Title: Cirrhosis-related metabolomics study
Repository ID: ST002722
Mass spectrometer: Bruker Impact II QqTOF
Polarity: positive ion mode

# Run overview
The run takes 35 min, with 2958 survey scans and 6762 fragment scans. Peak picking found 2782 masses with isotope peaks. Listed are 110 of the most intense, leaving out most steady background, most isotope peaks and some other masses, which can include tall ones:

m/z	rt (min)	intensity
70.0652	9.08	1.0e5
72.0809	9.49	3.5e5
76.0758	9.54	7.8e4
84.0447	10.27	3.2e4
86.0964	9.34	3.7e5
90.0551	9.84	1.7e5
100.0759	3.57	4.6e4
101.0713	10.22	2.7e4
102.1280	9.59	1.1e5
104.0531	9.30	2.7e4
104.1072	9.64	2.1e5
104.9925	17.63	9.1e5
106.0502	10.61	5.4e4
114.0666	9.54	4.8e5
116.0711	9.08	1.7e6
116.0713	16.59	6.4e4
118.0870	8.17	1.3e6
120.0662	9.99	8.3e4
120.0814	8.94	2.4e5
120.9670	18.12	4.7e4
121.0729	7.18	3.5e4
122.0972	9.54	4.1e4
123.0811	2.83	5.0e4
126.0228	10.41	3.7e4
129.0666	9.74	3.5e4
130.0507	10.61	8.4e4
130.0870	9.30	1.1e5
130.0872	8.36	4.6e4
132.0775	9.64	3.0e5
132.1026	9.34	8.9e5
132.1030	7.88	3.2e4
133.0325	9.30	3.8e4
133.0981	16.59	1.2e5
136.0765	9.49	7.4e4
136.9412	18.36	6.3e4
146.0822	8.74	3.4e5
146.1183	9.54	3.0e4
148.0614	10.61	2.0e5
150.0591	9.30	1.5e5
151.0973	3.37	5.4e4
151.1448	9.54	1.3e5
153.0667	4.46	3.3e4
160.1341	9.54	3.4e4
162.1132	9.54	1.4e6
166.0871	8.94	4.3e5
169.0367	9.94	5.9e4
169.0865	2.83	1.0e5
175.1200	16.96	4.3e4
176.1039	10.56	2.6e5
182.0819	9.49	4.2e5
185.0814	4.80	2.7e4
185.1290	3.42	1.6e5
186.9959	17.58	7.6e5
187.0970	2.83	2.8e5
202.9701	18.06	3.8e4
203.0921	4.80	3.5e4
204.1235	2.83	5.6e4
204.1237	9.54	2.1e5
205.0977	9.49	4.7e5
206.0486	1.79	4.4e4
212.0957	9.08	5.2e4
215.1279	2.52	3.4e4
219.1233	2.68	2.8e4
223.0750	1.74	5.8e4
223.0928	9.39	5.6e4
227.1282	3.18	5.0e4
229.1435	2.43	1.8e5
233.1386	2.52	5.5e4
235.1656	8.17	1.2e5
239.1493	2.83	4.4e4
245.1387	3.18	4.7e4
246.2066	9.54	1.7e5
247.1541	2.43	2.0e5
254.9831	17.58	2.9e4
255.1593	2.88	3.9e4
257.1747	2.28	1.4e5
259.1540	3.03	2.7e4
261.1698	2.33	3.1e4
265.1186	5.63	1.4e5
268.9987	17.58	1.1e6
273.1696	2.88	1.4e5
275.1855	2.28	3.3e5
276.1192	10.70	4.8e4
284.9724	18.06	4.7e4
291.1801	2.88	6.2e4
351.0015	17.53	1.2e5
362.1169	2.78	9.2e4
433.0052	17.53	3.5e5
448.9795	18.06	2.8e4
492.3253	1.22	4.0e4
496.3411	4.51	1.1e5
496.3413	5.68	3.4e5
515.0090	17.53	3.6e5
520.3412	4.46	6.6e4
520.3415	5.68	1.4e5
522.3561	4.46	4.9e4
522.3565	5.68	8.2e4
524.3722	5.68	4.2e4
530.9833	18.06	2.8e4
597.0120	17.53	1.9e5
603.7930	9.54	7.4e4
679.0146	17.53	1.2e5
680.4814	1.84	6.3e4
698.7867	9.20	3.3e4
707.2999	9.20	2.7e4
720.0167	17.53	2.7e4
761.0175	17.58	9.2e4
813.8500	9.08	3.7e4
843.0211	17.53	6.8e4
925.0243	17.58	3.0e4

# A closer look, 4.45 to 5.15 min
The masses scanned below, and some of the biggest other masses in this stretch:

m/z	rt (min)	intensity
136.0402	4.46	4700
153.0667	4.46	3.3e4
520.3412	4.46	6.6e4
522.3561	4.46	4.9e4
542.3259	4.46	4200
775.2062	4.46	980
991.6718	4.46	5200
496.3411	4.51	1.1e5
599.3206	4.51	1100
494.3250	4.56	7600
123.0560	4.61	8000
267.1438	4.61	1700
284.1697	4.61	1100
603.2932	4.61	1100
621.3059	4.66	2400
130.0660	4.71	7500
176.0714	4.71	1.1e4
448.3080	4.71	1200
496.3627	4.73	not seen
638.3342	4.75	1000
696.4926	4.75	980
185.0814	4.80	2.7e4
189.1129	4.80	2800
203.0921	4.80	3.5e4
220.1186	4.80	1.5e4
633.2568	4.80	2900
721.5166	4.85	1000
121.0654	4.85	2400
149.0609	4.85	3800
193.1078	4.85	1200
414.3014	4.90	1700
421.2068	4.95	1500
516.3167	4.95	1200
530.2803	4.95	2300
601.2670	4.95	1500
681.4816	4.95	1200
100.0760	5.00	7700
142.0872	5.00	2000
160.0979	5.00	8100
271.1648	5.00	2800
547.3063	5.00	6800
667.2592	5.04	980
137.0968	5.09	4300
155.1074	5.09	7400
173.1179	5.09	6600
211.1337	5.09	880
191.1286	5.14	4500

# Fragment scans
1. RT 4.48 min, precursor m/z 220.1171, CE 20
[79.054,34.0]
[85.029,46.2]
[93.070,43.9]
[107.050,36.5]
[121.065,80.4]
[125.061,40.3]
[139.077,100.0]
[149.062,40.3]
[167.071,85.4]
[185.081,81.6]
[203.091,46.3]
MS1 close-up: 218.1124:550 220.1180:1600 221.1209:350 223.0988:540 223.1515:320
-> Ion C9H18NO5+, likely [M+NH4]+ of C9H14O5; structure open. Estimated probability 0.99.
Peak assignments: 79.054: C6H7+ | 85.029: C4H5O2+ | 93.070: C7H9+ | 107.050: C7H7O+ | 121.065: C8H9O+ | 125.061: C7H9O2+ | 139.077: C8H11O2+ | 149.062: C9H9O2+ | 167.071: C9H11O3+ (loss of 2 H2O + NH3) | 185.081: C9H13O4+ (loss of H2O + NH3) | 203.091: C9H15O5+ (loss of NH3)

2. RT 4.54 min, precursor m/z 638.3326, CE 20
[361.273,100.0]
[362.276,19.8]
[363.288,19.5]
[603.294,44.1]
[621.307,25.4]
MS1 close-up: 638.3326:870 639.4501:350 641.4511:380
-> Likely the lipid LPI 20:4 (C29H49O12P, [M+NH4]+). Estimated probability 0.74.
Peak assignments: 361.273: C23H37O3+ | 363.288: C23H39O3+ | 603.294: C29H48O11P+ (loss of H2O + NH3) | 621.307: C29H50O12P+ (loss of NH3)

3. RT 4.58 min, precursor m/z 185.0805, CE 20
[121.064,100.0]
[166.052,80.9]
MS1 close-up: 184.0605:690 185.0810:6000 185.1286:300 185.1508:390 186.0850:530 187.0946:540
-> Comes out with scan 1, and together they fit one molecule, C9H14O5, as [M+NH4]+ there and [M+H-H2O]+ here. The ion is then C9H13O4+.
Peak assignments: 121.064: C8H9O+ (loss of CH2O2 + H2O)

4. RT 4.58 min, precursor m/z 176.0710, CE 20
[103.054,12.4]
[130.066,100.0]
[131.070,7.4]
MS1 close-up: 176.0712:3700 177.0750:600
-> [M+H]+ of C10H9NO2, probably Indole-3-acetic acid, O=C(O)Cc1c[nH]c2ccccc12. Estimated probability 0.71. Class: Indoles and derivatives.
Peak assignments: 103.054: C8H7+ (loss of C2H3NO2) | 130.066: C9H8N+ indolylmethyl (quinolinium)
Structure candidates for C10H9NO2 [M+H]+, most likely first: Indole-3-acetic acid, O=C(O)Cc1c[nH]c2ccccc12 (0.71) | something else (0.29)

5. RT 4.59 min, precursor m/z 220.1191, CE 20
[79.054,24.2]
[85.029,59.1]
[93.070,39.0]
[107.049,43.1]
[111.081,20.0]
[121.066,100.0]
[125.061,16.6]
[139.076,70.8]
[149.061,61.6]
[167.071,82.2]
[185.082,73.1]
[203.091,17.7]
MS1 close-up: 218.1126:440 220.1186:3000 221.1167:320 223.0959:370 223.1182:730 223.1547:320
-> Ion C9H18NO5+, likely [M+NH4]+ of C9H14O5; structure open. Estimated probability 0.99.
Peak assignments: 79.054: C6H7+ | 85.029: C4H5O2+ | 93.070: C7H9+ | 107.049: C7H7O+ | 111.081: C7H11O+ | 121.066: C8H9O+ | 125.061: C7H9O2+ | 139.076: C8H11O2+ | 149.061: C9H9O2+ | 167.071: C9H11O3+ (loss of 2 H2O + NH3) | 185.082: C9H13O4+ (loss of H2O + NH3) | 203.091: C9H15O5+ (loss of NH3)

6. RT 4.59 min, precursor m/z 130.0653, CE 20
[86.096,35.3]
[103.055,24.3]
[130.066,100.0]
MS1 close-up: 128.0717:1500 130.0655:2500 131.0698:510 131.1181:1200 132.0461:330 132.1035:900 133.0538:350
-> Appears at about the same time as scan 4, which has this ion among its fragments, so it may be a piece broken off in the ion source. Without that clue: Ion formula C9H8N+; adduct and structure open. May be an in-source fragment.

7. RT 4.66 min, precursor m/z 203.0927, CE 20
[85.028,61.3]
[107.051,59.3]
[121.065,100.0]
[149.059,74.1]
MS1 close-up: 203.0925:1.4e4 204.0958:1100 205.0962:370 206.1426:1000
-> Appears at about the same time as scan 1, and the two masses fit one molecule, C9H14O5, as [M+NH4]+ there and [M+H]+ here. That would make the ion C9H15O5+.
Peak assignments: 85.028: C4H5O2+ | 107.051: C7H7O+ | 121.065: C8H9O+ | 149.059: C9H9O2+ (loss of 3 H2O)

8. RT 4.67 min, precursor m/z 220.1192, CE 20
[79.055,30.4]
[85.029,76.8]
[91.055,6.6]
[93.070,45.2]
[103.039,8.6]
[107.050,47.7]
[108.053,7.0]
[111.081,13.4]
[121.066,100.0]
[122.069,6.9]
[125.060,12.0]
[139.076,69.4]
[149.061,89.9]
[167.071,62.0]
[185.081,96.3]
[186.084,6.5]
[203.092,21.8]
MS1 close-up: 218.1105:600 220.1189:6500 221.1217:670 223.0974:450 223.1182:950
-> Ion C9H18NO5+, likely [M+NH4]+ of C9H14O5; structure open. Estimated probability 0.99.
Peak assignments: 79.055: C6H7+ | 85.029: C4H5O2+ | 91.055: C7H7+ | 93.070: C7H9+ | 103.039: C4H7O3+ | 107.050: C7H7O+ | 111.081: C7H11O+ | 121.066: C8H9O+ | 125.060: C7H9O2+ | 139.076: C8H11O2+ | 149.061: C9H9O2+ | 167.071: C9H11O3+ (loss of 2 H2O + NH3) | 185.081: C9H13O4+ (loss of H2O + NH3) | 203.092: C9H15O5+ (loss of NH3)

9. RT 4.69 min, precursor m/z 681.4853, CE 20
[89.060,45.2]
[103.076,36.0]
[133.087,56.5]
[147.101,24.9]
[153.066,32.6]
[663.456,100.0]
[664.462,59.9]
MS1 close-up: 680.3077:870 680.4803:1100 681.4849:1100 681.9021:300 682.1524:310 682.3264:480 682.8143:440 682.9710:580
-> Ranked ion formulas (unconfirmed): C36H65N4O8+ 0.16; C34H69N2O11+ 0.09. Losses from the precursor: NH3 to 664.462. Small ions: 89.060 C4H9O2+. Often a marker: 89.060 (polyethylene glycol unit); isomers are possible.

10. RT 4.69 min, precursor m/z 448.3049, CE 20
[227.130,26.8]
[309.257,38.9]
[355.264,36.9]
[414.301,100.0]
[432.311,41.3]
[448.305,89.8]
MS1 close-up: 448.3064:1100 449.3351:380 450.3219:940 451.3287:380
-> Ion formula C26H42NO5+; adduct and structure open. This scan alone may not settle the call.

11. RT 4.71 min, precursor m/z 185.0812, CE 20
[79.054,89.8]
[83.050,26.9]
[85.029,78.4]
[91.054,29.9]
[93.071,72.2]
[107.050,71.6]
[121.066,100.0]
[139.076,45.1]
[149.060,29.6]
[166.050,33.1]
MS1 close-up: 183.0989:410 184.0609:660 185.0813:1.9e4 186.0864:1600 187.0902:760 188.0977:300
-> This mass peaks at the same time as that of scan 1, and together they fit one molecule, C9H14O5, as [M+NH4]+ there and [M+H-H2O]+ here. So this ion is probably C9H13O4+.
Peak assignments: 79.054: C6H7+ | 83.050: C5H7O+ | 85.029: C4H5O2+ | 91.054: C7H7+ (loss of C2H6O4) | 93.071: C7H9+ (loss of C2H4O4) | 107.050: C7H7O+ (loss of C2H6O3) | 121.066: C8H9O+ (loss of CH2O2 + H2O) | 139.076: C8H11O2+ (loss of CH2O2) | 149.060: C9H9O2+ (loss of 2 H2O)

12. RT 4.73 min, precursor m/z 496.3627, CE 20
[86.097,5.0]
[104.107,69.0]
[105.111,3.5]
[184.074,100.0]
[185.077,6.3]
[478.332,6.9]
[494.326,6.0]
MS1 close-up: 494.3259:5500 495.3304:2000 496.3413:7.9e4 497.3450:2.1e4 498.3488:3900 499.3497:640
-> Ranked ion formulas (unconfirmed): C26H51NNaO6+ 0.20. Small ions: 104.107 C5H14NO+. Often a marker: 104.107 (choline); isomers are possible.

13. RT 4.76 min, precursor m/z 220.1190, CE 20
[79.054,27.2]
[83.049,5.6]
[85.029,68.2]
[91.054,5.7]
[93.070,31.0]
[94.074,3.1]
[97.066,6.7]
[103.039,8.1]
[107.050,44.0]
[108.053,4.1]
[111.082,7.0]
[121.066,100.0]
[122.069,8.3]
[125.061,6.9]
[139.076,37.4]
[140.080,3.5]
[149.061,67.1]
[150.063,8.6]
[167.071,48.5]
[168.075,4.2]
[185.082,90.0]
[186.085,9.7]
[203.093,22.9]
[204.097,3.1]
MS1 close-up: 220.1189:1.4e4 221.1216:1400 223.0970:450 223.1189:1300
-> Ion C9H18NO5+, likely [M+NH4]+ of C9H14O5; structure open. Estimated probability 0.98.
Peak assignments: 79.054: C6H7+ | 83.049: C5H7O+ | 85.029: C4H5O2+ | 91.054: C7H7+ | 93.070: C7H9+ | 97.066: C6H9O+ | 103.039: C4H7O3+ | 107.050: C7H7O+ | 111.082: C7H11O+ | 121.066: C8H9O+ | 125.061: C7H9O2+ | 139.076: C8H11O2+ | 149.061: C9H9O2+ | 167.071: C9H11O3+ (loss of 2 H2O + NH3) | 185.082: C9H13O4+ (loss of H2O + NH3) | 203.093: C9H15O5+ (loss of NH3)

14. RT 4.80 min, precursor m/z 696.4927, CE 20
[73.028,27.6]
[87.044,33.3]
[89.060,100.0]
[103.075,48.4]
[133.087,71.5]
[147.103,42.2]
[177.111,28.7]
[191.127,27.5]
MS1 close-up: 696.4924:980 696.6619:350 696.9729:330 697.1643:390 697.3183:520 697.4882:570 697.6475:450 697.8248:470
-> Best ion formula, uncertain: C35H70NO12+. This spectrum alone may not be enough to confirm it. Estimated probability 0.61. The spectrum may be mixed.
Peak assignments: 73.028: C3H5O2+ | 87.044: C4H7O2+ | 89.060: C4H9O2+ | 103.075: C5H11O2+ | 133.087: C6H13O3+ | 147.103: C7H15O3+ | 177.111: C8H17O4+ | 191.127: C9H19O4+

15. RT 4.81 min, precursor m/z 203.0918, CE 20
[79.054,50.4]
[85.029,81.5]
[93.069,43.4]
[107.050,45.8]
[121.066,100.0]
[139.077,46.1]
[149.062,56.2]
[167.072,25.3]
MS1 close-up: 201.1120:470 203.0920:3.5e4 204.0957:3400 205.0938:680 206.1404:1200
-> This mass peaks at the same time as that of scan 1, and together they fit one molecule, C9H14O5, as [M+NH4]+ there and [M+H]+ here. The ion is then C9H15O5+.
Peak assignments: 79.054: C6H7+ | 85.029: C4H5O2+ | 93.069: C7H9+ | 107.050: C7H7O+ | 121.066: C8H9O+ | 139.077: C8H11O2+ (loss of CH2O2 + H2O) | 149.062: C9H9O2+ (loss of 3 H2O) | 167.072: C9H11O3+ (loss of 2 H2O)

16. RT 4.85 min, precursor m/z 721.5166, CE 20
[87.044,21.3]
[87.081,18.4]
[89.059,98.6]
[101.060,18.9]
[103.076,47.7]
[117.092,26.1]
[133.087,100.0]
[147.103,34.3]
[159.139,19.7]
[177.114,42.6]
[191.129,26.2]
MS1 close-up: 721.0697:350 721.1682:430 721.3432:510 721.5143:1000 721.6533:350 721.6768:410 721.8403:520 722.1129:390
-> Ranked ion formulas (unconfirmed): C38H73O12+ 0.09. Small ions: 89.059 C4H9O2+, 87.044 C4H7O2+. Often a marker: 89.059 (polyethylene glycol unit); isomers are possible. The spectrum may be mixed.

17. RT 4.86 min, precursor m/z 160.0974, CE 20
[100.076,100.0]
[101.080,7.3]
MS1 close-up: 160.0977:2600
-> Ion C7H14NO3+, likely [M+H]+ of C7H13NO3; structure open. Estimated probability 0.78.
Peak assignments: 100.076: C5H10NO+ (loss of C2H4O2)

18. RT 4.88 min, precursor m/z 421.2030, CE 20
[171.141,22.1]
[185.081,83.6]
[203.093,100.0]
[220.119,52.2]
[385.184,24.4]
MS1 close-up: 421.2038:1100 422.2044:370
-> Losses from the precursor: 2 H2O to 385.184. Small ions: 171.141 C10H19O2+.

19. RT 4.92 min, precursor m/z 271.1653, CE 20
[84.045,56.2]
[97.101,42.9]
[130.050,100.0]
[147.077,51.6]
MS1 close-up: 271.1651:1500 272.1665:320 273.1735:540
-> Ion formula C13H23N2O4+; adduct and structure open. Estimated probability 0.96. Class: Carboxylic acids and derivatives.
Peak assignments: 84.045: C4H6NO+ | 97.101: C7H13+ | 130.050: C5H8NO3+ | 147.077: C5H11N2O3+

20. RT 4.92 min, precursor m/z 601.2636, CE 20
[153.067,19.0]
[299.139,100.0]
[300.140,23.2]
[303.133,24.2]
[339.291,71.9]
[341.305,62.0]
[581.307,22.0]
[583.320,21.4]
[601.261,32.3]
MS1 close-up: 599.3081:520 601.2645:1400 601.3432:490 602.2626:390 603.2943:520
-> Ranked ion formulas (unconfirmed): C25H46O14P+ 0.36.

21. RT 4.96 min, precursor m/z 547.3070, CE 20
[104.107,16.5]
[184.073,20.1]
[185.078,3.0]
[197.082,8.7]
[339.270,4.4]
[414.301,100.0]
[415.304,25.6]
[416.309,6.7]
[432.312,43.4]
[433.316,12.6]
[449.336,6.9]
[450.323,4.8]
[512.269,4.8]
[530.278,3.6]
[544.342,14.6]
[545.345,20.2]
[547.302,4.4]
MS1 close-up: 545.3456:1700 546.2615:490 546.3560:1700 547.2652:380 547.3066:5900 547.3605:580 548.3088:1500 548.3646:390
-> Ion C26H47N2O8S+, likely [M+NH4]+ of C26H43NO8S; structure open. Estimated probability 0.79. Class: Steroids and steroid derivatives.
Peak assignments: 104.107: C5H14NO+ | 197.082: C10H13O4+ | 432.312: C23H46NO4S+ | 449.336: C26H45N2O4+ (loss of H2O4S) | 450.323: C26H44NO5+ (loss of H3NO3S) | 512.269: C26H42NO7S+ (loss of H2O + NH3) | 547.302: C26H47N2O8S+ precursor
Structure candidates for C26H43NO8S [M+NH4]+, most likely first: CC(CCC(=O)NCC(=O)O)C1CCC2C3C(O)CC4CC(OS(=O)(=O)O)CCC4(C)C3CCC12C (0.06) | glycochenodeoxycholic acid 7-sulfate, CC(CCC(=O)NCC(=O)O)C1CCC2C3C(OS(=O)(=O)O)CC4CC(O)CCC4(C)C3CCC12C (0.05) | glycodeoxycholic acid 3-sulfate, CC(CCC(=O)NCC(=O)O)C1CCC2C3CCC4CC(OS(=O)(=O)O)CCC4(C)C3CC(O)C12C (0.04) | something else (0.85)

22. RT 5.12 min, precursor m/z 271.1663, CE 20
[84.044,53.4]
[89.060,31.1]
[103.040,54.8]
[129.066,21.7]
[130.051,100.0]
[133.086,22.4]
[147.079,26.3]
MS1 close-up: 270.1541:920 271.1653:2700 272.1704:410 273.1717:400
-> A weak lead: FA 8:1 amide of glutamine, C13H22N2O4, [M+H]+. Estimated probability 0.56.
Peak assignments: 84.044: C4H6NO+ | 89.060: C4H9O2+ | 103.040: C4H7O3+ | 129.066: C5H9N2O2+ | 130.051: C5H8NO3+ | 133.086: C6H13O3+ | 147.079: C5H11N2O3+

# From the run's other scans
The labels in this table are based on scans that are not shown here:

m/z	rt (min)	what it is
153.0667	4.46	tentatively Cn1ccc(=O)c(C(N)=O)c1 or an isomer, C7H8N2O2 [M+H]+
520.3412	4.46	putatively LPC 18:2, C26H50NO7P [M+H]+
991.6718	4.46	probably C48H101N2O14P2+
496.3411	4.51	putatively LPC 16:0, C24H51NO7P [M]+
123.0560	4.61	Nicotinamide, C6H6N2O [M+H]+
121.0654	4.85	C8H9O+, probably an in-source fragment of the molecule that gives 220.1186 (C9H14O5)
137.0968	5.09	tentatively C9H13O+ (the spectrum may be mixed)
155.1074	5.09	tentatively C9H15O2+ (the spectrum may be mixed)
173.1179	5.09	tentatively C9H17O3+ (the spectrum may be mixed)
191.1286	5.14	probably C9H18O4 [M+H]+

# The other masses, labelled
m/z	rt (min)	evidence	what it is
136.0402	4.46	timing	probably [M+H-NH3]+ of the molecule that gives 153.0667 (tentatively Cn1ccc(=O)c(C(N)=O)c1 or an isomer)
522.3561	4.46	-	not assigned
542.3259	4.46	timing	probably [M+Na]+ of the molecule that gives 520.3412 (putatively LPC 18:2)
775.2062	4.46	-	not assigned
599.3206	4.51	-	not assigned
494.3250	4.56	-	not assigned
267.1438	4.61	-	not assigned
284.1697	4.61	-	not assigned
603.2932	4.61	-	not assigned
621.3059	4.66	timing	probably [M+H]+ of the molecule that gives 638.3342 (likely LPI 20:4)
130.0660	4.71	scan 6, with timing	C9H8N+, probably an in-source fragment of the molecule that gives 176.0714 (likely Indole-3-acetic acid)
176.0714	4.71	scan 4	likely Indole-3-acetic acid, C10H9NO2 [M+H]+
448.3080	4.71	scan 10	probably C26H42NO5+
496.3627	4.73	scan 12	not assigned
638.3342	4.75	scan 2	likely LPI 20:4, C29H49O12P [M+NH4]+
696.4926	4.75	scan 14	tentatively C35H70NO12+ (the spectrum may be mixed)
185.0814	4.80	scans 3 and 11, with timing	probably [M+H-H2O]+ of the molecule that gives 220.1186 (C9H14O5)
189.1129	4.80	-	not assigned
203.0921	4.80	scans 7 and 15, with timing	probably [M+H]+ of the molecule that gives 220.1186 (C9H14O5)
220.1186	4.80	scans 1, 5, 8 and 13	probably C9H14O5 [M+NH4]+
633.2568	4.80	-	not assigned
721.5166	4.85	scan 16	not assigned
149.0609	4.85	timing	probably an in-source fragment of the molecule that gives 220.1186 (C9H14O5)
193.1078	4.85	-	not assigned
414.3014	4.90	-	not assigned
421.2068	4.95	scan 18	not assigned
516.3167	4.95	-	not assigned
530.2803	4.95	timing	probably [M+H]+ of the molecule that gives 547.3063 (C26H43NO8S)
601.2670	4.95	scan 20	not assigned
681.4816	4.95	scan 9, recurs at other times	not assigned (perhaps background, or a peak's tail)
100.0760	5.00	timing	probably an in-source fragment of the molecule that gives 160.0979 (C7H13NO3)
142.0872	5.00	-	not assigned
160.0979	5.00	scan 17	probably C7H13NO3 [M+H]+
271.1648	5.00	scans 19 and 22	tentatively FA 8:1 amide of glutamine, C13H22N2O4 [M+H]+
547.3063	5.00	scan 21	probably C26H43NO8S [M+NH4]+
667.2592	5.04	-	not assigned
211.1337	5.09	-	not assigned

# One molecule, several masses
- At 4.46 min, 2 masses probably come from one molecule, putatively LPC 18:2 (C26H50NO7P): 520.3412 [M+H]+ and 542.3259 [M+Na]+.
- At 4.46 min, 2 masses probably come from one molecule, tentatively Cn1ccc(=O)c(C(N)=O)c1 or an isomer (C7H8N2O2): 153.0667 [M+H]+ and 136.0402 [M+H-NH3]+.
- At 4.71 min, 2 masses probably come from one molecule, likely Indole-3-acetic acid (C10H9NO2): 176.0714 [M+H]+ and 130.0660 fragment.
- At 4.75 min, 2 masses probably come from one molecule, likely LPI 20:4 (C29H49O12P): 638.3342 [M+NH4]+ and 621.3059 [M+H]+.
- At 4.80 min, 5 masses probably come from one molecule, C9H14O5: 220.1186 [M+NH4]+, 203.0921 [M+H]+, 185.0814 [M+H-H2O]+, 121.0654 fragment and 149.0609 fragment.
- At 5.00 min, 2 masses probably come from one molecule, C7H13NO3: 160.0979 [M+H]+ and 100.0760 fragment.
- At 5.00 min, 2 masses probably come from one molecule, C26H43NO8S: 547.3063 [M+NH4]+ and 530.2803 [M+H]+.